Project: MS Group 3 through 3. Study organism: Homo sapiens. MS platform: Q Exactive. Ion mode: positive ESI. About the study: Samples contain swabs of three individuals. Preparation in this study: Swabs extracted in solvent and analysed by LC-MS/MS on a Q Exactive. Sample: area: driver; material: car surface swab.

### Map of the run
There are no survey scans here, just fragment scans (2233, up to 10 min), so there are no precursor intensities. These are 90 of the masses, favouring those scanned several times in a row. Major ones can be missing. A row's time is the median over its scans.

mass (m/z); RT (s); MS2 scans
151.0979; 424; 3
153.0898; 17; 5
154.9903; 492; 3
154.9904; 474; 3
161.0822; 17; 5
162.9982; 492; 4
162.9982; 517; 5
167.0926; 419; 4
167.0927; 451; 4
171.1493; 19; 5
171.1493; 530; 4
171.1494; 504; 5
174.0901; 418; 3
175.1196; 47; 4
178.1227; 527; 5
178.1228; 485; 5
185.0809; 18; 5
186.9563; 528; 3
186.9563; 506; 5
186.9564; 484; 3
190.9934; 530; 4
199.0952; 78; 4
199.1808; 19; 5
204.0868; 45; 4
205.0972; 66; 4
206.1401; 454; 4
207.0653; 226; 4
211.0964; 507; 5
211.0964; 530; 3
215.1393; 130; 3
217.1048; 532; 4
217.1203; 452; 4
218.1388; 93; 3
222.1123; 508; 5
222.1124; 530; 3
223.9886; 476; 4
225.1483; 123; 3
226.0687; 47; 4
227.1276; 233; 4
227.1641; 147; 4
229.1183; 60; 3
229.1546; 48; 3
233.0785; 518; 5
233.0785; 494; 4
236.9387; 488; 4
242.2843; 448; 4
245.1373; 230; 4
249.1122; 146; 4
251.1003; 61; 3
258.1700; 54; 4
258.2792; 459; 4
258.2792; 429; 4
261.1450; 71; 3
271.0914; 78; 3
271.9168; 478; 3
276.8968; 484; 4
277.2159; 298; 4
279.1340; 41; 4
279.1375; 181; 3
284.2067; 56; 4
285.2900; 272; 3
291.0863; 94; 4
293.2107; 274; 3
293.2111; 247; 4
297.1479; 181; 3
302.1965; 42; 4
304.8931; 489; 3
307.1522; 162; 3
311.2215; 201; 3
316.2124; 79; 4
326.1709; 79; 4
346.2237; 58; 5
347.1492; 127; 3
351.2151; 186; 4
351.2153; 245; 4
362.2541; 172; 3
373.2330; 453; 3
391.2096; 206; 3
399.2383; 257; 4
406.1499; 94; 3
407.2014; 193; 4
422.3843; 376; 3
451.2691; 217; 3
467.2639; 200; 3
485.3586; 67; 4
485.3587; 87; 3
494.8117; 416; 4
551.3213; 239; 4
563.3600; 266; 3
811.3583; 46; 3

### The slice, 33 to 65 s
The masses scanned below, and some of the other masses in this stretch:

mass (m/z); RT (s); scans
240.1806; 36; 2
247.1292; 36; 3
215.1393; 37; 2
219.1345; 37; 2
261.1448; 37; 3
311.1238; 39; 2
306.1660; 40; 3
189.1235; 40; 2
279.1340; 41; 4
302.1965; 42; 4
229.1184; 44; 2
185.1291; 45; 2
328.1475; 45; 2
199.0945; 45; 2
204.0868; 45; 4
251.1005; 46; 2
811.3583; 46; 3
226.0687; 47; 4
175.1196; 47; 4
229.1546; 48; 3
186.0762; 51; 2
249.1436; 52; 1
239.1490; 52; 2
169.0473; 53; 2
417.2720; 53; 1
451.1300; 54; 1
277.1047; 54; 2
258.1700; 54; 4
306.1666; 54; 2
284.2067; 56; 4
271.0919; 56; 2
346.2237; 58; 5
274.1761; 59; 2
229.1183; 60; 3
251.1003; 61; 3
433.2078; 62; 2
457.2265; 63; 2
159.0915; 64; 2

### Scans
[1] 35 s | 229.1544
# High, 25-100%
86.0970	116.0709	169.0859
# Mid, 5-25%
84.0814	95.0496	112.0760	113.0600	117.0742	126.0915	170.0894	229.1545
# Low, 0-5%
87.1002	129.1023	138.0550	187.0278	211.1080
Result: Ion C11H21N2O3+, likely [M+H]+ of C11H20N2O3; structure open. Estimated probability 0.86. Likely class: Carboxylic acids and derivatives. This scan alone may not settle the call.
Fragment ions:
  m/z 84.0814 C5H10N+
  m/z 86.0970 C5H12N+
  m/z 95.0496 C6H7O+
  m/z 112.0760 C6H10NO+
  m/z 113.0600 C6H9O2+
  m/z 116.0709 C5H10NO2+
  m/z 126.0915 C7H12NO+
  m/z 169.0859 C9H13O3+ (loss of C2H8N2)
  m/z 229.1545 C11H21N2O3+ (precursor)

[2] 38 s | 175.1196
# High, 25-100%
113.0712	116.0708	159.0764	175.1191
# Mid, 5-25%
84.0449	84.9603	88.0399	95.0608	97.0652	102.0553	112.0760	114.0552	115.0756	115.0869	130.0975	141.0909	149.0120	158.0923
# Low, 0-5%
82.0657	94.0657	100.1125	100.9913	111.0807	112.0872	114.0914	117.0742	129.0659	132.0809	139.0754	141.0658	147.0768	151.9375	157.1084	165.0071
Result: Ion C6H15N4O2+, likely [M+H]+ of C6H14N4O2; structure open. Estimated probability 0.72.
Ranked candidates:
  Arginine, NC(N)=NCCCC(N)C(=O)O as [M+H]+ (34%)
  2-amino-5-(cyanoamino)pentanoic acid, N#CNCCCC(N)C(=O)O as [M+NH4]+ (4%)
  something else (62%)
Fragment ions:
  m/z 82.0657 C5H8N+ (loss of CH7N3O2)
  m/z 84.0449 C4H6NO+ (loss of C2H9N3O)
  m/z 88.0399 C3H6NO2+ (loss of C3H9N3)
  m/z 95.0608 C5H7N2+
  m/z 102.0553 C4H8NO2+ (loss of C2H7N3)
  m/z 112.0872 C5H10N3+ (loss of CH5NO2)
  m/z 113.0712 C5H9N2O+ (loss of CH6N2O)
  m/z 114.0552 C5H8NO2+ (loss of CH7N3)
  m/z 115.0869 C5H11N2O+ (loss of CH4N2O)
  m/z 116.0708 C5H10NO2+ (loss of CH5N3)
  m/z 129.0659 C5H9N2O2+ (loss of CH6N2)
  m/z 130.0975 C5H12N3O+ (loss of CH3NO)
  m/z 158.0923 C6H12N3O2+ (loss of NH3)
  m/z 175.1191 C6H15N4O2+ (precursor)

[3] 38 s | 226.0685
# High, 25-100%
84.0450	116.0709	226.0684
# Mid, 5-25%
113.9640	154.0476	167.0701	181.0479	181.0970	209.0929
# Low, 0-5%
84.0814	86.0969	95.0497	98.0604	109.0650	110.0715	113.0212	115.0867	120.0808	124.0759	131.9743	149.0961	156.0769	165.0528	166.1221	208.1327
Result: Ion C8H13NNaO5+, likely [M+Na]+ of C8H13NO5; structure open. Estimated probability 0.85. Likely class: Carboxylic acids and derivatives. Another ion of the same compound would help confirm this.
Fragment ions:
  m/z 84.0450 C4H6NO+
  m/z 84.0814 C5H10N+
  m/z 86.0969 C5H12N+
  m/z 113.0212 C3H6NaO3+
  m/z 116.0709 C5H10NO2+
  m/z 154.0476 C5H9NNaO3+ (loss of C3H4O2)
  m/z 181.0479 C7H10NaO4+ (loss of CH3NO)
  m/z 226.0684 C8H13NNaO5+ (precursor)

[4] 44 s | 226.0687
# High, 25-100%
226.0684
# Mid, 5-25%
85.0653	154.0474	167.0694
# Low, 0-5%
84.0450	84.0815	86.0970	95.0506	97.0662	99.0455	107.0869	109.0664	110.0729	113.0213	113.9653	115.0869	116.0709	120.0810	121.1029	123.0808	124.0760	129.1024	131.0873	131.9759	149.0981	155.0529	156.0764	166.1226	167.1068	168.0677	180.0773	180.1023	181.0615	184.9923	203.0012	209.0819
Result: Ion C8H13NNaO5+, likely [M+Na]+ of C8H13NO5; structure open. Estimated probability 0.91. Likely class: Carboxylic acids and derivatives. Another ion of the same compound would help confirm this.
Fragment ions:
  m/z 84.0450 C4H6NO+
  m/z 84.0815 C5H10N+
  m/z 85.0653 C5H9O+
  m/z 86.0970 C5H12N+
  m/z 113.0213 C3H6NaO3+
  m/z 116.0709 C5H10NO2+
  m/z 124.0760 C7H10NO+
  m/z 154.0474 C5H9NNaO3+ (loss of C3H4O2)
  m/z 226.0684 C8H13NNaO5+ (precursor)

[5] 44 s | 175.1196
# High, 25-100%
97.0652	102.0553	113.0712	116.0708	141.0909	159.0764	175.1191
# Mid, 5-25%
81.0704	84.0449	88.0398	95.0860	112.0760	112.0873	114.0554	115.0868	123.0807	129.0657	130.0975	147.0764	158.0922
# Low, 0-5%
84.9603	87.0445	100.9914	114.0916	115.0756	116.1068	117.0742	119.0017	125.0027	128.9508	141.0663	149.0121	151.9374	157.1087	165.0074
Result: Ion C6H15N4O2+, likely [M+H]+ of C6H14N4O2; structure open.

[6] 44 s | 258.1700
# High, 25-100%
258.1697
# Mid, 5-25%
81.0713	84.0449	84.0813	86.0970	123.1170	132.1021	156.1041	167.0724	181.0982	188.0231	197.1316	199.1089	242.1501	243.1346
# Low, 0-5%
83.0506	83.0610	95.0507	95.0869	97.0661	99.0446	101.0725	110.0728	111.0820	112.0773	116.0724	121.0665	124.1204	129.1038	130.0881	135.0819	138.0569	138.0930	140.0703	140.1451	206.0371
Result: Best ion formula, uncertain: C13H24NO4+.

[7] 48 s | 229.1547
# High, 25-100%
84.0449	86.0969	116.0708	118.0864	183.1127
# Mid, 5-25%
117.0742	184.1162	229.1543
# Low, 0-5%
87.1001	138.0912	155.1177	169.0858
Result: Ion C11H21N2O3+, likely [M+H]+ of C11H20N2O3; structure open. Estimated probability 0.96. Likely class: Carboxylic acids and derivatives.
Ranked candidates for C11H20N2O3 [M+H]+:
  Leucylproline, CC(C)CC(N)C(=O)N1CCCC1C(=O)O (7%)
  H-Ile-Pro-OH, CCC(C)C(N)C(=O)N1CCCC1C(=O)O (4%)
  something else (89%)
Fragment ions:
  m/z 84.0449 C4H6NO+
  m/z 86.0969 C5H12N+
  m/z 116.0708 C5H10NO2+
  m/z 118.0864 C5H12NO2+
  m/z 183.1127 C9H15N2O2+ (loss of C2H6O)
  m/z 229.1543 C11H21N2O3+ (precursor)

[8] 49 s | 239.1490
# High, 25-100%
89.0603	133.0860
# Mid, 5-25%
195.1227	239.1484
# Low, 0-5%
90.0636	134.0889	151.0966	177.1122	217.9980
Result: Ion formula C10H23O6+; adduct and structure open. Estimated probability 1.00. Likely class: Organooxygen compounds. May be an in-source fragment.
Fragment ions:
  m/z 89.0603 C4H9O2+
  m/z 133.0860 C6H13O3+
  m/z 177.1122 C8H17O4+ (loss of C2H6O2)
  m/z 195.1227 C8H19O5+ (loss of C2H4O)
  m/z 239.1484 C10H23O6+ (precursor)

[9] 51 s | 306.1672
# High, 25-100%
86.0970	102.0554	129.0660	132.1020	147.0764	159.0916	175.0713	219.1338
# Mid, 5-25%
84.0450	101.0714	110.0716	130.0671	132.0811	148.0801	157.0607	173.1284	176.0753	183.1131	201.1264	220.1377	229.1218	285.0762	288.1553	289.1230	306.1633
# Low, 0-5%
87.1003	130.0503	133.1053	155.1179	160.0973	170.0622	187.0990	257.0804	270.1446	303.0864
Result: Ion C12H24N3O6+, likely [M+H]+ of C12H23N3O6; structure open. Estimated probability 1.00. Likely class: Polypeptides.
Ranked candidates for C12H23N3O6 [M+H]+:
  Ser-Ser-Leu, CC(C)CC(NC(=O)C(CO)NC(=O)C(N)CO)C(=O)O (14%)
  Ser-Ser-Ile, CCC(C)C(NC(=O)C(CO)NC(=O)C(N)CO)C(=O)O (7%)
  something else (79%)
Fragment ions:
  m/z 84.0450 C4H6NO+
  m/z 86.0970 C5H12N+
  m/z 101.0714 C4H9N2O+
  m/z 102.0554 C4H8NO2+
  m/z 110.0716 C5H8N3+
  m/z 129.0660 C5H9N2O2+
  m/z 130.0503 C5H8NO3+
  m/z 132.0811 C9H10N+
  m/z 132.1020 C6H14NO2+
  m/z 147.0764 C5H11N2O3+
  m/z 155.1179 C8H15N2O+
  m/z 157.0607 C6H9N2O3+
  m/z 159.0916 C10H11N2+
  m/z 173.1284 C8H17N2O2+
  m/z 175.0713 C6H11N2O4+
  m/z 183.1131 C9H15N2O2+
  m/z 219.1338 C9H19N2O4+ (loss of C3H5NO2)
  m/z 270.1446 C12H20N3O4+ (loss of 2 H2O)
  m/z 288.1553 C12H22N3O5+ (loss of H2O)
  m/z 306.1633 C12H24N3O6+ (precursor)

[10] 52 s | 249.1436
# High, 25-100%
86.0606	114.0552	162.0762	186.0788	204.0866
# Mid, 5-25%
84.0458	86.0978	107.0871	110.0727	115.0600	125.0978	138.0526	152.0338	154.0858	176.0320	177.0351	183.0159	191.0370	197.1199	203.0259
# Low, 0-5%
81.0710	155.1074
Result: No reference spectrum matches. No confident formula. Neutral losses: C2H7N to 204.0866. Fragments with one fitting formula: 114.0552 C5H8NO2+, 86.0606 C4H8NO+.

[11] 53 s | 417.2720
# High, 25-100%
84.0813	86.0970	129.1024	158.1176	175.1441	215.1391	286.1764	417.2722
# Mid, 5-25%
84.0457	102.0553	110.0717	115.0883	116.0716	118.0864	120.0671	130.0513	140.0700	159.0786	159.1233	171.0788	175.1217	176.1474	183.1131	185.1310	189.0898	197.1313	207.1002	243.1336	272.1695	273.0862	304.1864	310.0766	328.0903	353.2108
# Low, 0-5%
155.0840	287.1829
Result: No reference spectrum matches. No confident formula. Fragments with one fitting formula: 129.1024 C6H13N2O+, 118.0864 C5H12NO2+, 102.0553 C4H8NO2+, 86.0970 C5H12N+, 84.0813 C5H10N+.

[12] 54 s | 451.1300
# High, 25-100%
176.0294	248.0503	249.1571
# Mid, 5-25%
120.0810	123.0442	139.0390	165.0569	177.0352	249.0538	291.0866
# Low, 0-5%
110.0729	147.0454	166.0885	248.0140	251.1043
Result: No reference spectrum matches. No confident formula. Neutral losses: C8H13NO5 to 248.0503. Fragments with one fitting formula: 139.0390 C7H7O3+, 123.0442 C7H7O2+, 120.0810 C8H10N+.

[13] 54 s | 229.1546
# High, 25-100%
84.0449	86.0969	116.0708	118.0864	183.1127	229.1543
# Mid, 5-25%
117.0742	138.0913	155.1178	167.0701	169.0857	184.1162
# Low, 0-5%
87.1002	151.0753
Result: Ion C11H21N2O3+, likely [M+H]+ of C11H20N2O3; structure open. Estimated probability 0.93. Likely class: Carboxylic acids and derivatives.
Fragment ions:
  m/z 84.0449 C4H6NO+
  m/z 86.0969 C5H12N+
  m/z 116.0708 C5H10NO2+
  m/z 118.0864 C5H12NO2+
  m/z 138.0913 C8H12NO+ (loss of C3H9NO2)
  m/z 151.0753 C9H11O2+
  m/z 155.1178 C8H15N2O+ (loss of C3H6O2)
  m/z 169.0857 C9H13O3+ (loss of C2H8N2)
  m/z 183.1127 C9H15N2O2+ (loss of C2H6O)
  m/z 229.1543 C11H21N2O3+ (precursor)

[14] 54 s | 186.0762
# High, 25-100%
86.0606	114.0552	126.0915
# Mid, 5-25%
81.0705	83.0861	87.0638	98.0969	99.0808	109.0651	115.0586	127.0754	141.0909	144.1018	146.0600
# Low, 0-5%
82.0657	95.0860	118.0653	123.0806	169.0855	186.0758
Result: Best ion formula, uncertain: C8H12NO4+. Estimated probability 0.78.
Fragment ions:
  m/z 81.0705 C6H9+
  m/z 82.0657 C5H8N+
  m/z 83.0861 C6H11+
  m/z 86.0606 C4H8NO+
  m/z 98.0969 C6H12N+ (loss of C2O4)
  m/z 99.0808 C6H11O+ (loss of C2HNO3)
  m/z 109.0651 C7H9O+ (loss of CH3NO3)
  m/z 114.0552 C5H8NO2+ (loss of C3H4O2)
  m/z 127.0754 C7H11O2+ (loss of CHNO2)
  m/z 186.0758 C8H12NO4+ (precursor)

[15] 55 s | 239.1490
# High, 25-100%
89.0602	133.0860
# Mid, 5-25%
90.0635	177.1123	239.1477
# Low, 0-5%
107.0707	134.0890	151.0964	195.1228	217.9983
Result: Ion formula C10H23O6+; adduct and structure open. Estimated probability 1.00. Likely class: Organooxygen compounds. May be an in-source fragment.
Fragment ions:
  m/z 89.0602 C4H9O2+
  m/z 133.0860 C6H13O3+
  m/z 177.1123 C8H17O4+ (loss of C2H6O2)
  m/z 195.1228 C8H19O5+ (loss of C2H4O)
  m/z 239.1477 C10H23O6+ (precursor)

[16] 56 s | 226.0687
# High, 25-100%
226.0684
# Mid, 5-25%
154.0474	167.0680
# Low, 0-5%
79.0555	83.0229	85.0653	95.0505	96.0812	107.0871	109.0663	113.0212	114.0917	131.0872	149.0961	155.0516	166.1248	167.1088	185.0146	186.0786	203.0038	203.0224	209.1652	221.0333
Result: Ion C8H13NNaO5+, likely [M+Na]+ of C8H13NO5; structure open. Estimated probability 0.91. Likely class: Carboxylic acids and derivatives. Another ion of the same compound would help confirm this.
Fragment ions:
  m/z 85.0653 C5H9O+
  m/z 96.0812 C6H10N+
  m/z 113.0212 C3H6NaO3+
  m/z 114.0917 C6H12NO+
  m/z 154.0474 C5H9NNaO3+ (loss of C3H4O2)
  m/z 167.0680 C7H12NaO3+ (loss of CHNO2)
  m/z 226.0684 C8H13NNaO5+ (precursor)

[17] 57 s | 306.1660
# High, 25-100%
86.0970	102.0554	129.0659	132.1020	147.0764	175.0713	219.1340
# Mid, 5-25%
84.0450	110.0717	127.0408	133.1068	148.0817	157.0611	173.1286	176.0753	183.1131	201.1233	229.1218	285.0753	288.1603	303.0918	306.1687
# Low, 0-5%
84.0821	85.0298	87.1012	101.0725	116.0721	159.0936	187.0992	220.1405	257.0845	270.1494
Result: Ion C12H24N3O6+, likely [M+H]+ of C12H23N3O6; structure open. Estimated probability 0.97. Likely class: Polypeptides.
Ranked candidates for C12H23N3O6 [M+H]+:
  Ser-Ser-Leu, CC(C)CC(NC(=O)C(CO)NC(=O)C(N)CO)C(=O)O (49%)
  Ser-Ser-Ile, CCC(C)C(NC(=O)C(CO)NC(=O)C(N)CO)C(=O)O (10%)
  something else (41%)
Fragment ions:
  m/z 84.0450 C4H6NO+
  m/z 86.0970 C5H12N+
  m/z 102.0554 C4H8NO2+
  m/z 110.0717 C5H8N3+
  m/z 129.0659 C5H9N2O2+
  m/z 132.1020 C6H14NO2+
  m/z 147.0764 C5H11N2O3+
  m/z 157.0611 C6H9N2O3+
  m/z 173.1286 C8H17N2O2+
  m/z 175.0713 C6H11N2O4+
  m/z 183.1131 C9H15N2O2+
  m/z 201.1233 C9H17N2O3+
  m/z 219.1340 C9H19N2O4+ (loss of C3H5NO2)
  m/z 306.1687 C12H24N3O6+ (precursor)

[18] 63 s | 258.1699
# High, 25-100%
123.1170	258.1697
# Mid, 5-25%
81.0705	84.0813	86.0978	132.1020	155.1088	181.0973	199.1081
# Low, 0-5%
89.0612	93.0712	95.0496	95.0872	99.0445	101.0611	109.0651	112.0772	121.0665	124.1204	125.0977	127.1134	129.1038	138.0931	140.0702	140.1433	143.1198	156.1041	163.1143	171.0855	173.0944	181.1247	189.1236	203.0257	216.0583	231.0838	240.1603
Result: Best ion formula, uncertain: C13H24NO4+. Estimated probability 0.83.
Fragment ions:
  m/z 81.0705 C6H9+
  m/z 84.0813 C5H10N+
  m/z 95.0496 C6H7O+
  m/z 99.0445 C5H7O2+
  m/z 109.0651 C7H9O+
  m/z 123.1170 C9H15+
  m/z 132.1020 C6H14NO2+
  m/z 140.0702 C7H10NO2+
  m/z 140.1433 C9H18N+
  m/z 240.1603 C13H22NO3+ (loss of H2O)
  m/z 258.1697 C13H24NO4+ (precursor)

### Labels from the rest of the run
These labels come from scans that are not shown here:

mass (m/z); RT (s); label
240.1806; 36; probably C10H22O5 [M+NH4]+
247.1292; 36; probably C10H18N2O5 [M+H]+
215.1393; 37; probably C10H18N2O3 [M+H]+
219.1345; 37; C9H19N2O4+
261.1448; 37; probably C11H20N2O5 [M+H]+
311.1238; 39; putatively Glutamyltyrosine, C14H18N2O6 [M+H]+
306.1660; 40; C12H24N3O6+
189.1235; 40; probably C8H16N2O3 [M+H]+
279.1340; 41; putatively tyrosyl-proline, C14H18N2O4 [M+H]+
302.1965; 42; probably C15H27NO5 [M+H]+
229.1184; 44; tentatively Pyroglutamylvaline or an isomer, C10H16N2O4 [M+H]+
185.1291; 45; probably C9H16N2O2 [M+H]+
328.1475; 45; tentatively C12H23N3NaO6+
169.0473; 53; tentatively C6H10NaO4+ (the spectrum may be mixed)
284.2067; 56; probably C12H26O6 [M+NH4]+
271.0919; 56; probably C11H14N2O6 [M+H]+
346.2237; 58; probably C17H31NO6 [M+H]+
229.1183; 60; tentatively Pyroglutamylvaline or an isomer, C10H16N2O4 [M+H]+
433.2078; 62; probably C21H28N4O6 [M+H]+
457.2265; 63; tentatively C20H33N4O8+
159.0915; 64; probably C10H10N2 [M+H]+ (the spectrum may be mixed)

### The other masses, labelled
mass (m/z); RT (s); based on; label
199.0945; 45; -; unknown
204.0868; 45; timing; probably [M+H]+ of the molecule that gives 226.0687 (C8H13NO5)
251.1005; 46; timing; probably [M+Na]+ of the molecule that gives 229.1184 (tentatively Pyroglutamylvaline or an isomer)
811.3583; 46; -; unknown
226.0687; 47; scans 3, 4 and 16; probably C8H13NO5 [M+Na]+
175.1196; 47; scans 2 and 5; probably C6H14N4O2 [M+H]+
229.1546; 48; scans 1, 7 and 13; probably C11H20N2O3 [M+H]+
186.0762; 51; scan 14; tentatively C8H12NO4+
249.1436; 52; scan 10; unknown
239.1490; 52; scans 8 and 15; C10H23O6+
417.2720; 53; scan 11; unknown
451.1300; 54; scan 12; unknown
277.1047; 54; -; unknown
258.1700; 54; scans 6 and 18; tentatively C13H24NO4+
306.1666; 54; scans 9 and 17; probably C12H23N3O6 [M+H]+
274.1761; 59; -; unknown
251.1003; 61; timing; probably [M+Na]+ of the molecule that gives 229.1183 (tentatively Pyroglutamylvaline or an isomer)

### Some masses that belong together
- At 44 s, 2 masses probably come from one molecule, tentatively Pyroglutamylvaline or an isomer (C10H16N2O4): 229.1184 [M+H]+ and 251.1005 [M+Na]+.
- At 47 s, 2 masses probably come from one molecule, C8H13NO5: 226.0687 [M+Na]+ and 204.0868 [M+H]+.
- At 60 s, 2 masses probably come from one molecule, tentatively Pyroglutamylvaline or an isomer (C10H16N2O4): 229.1183 [M+H]+ and 251.1003 [M+Na]+.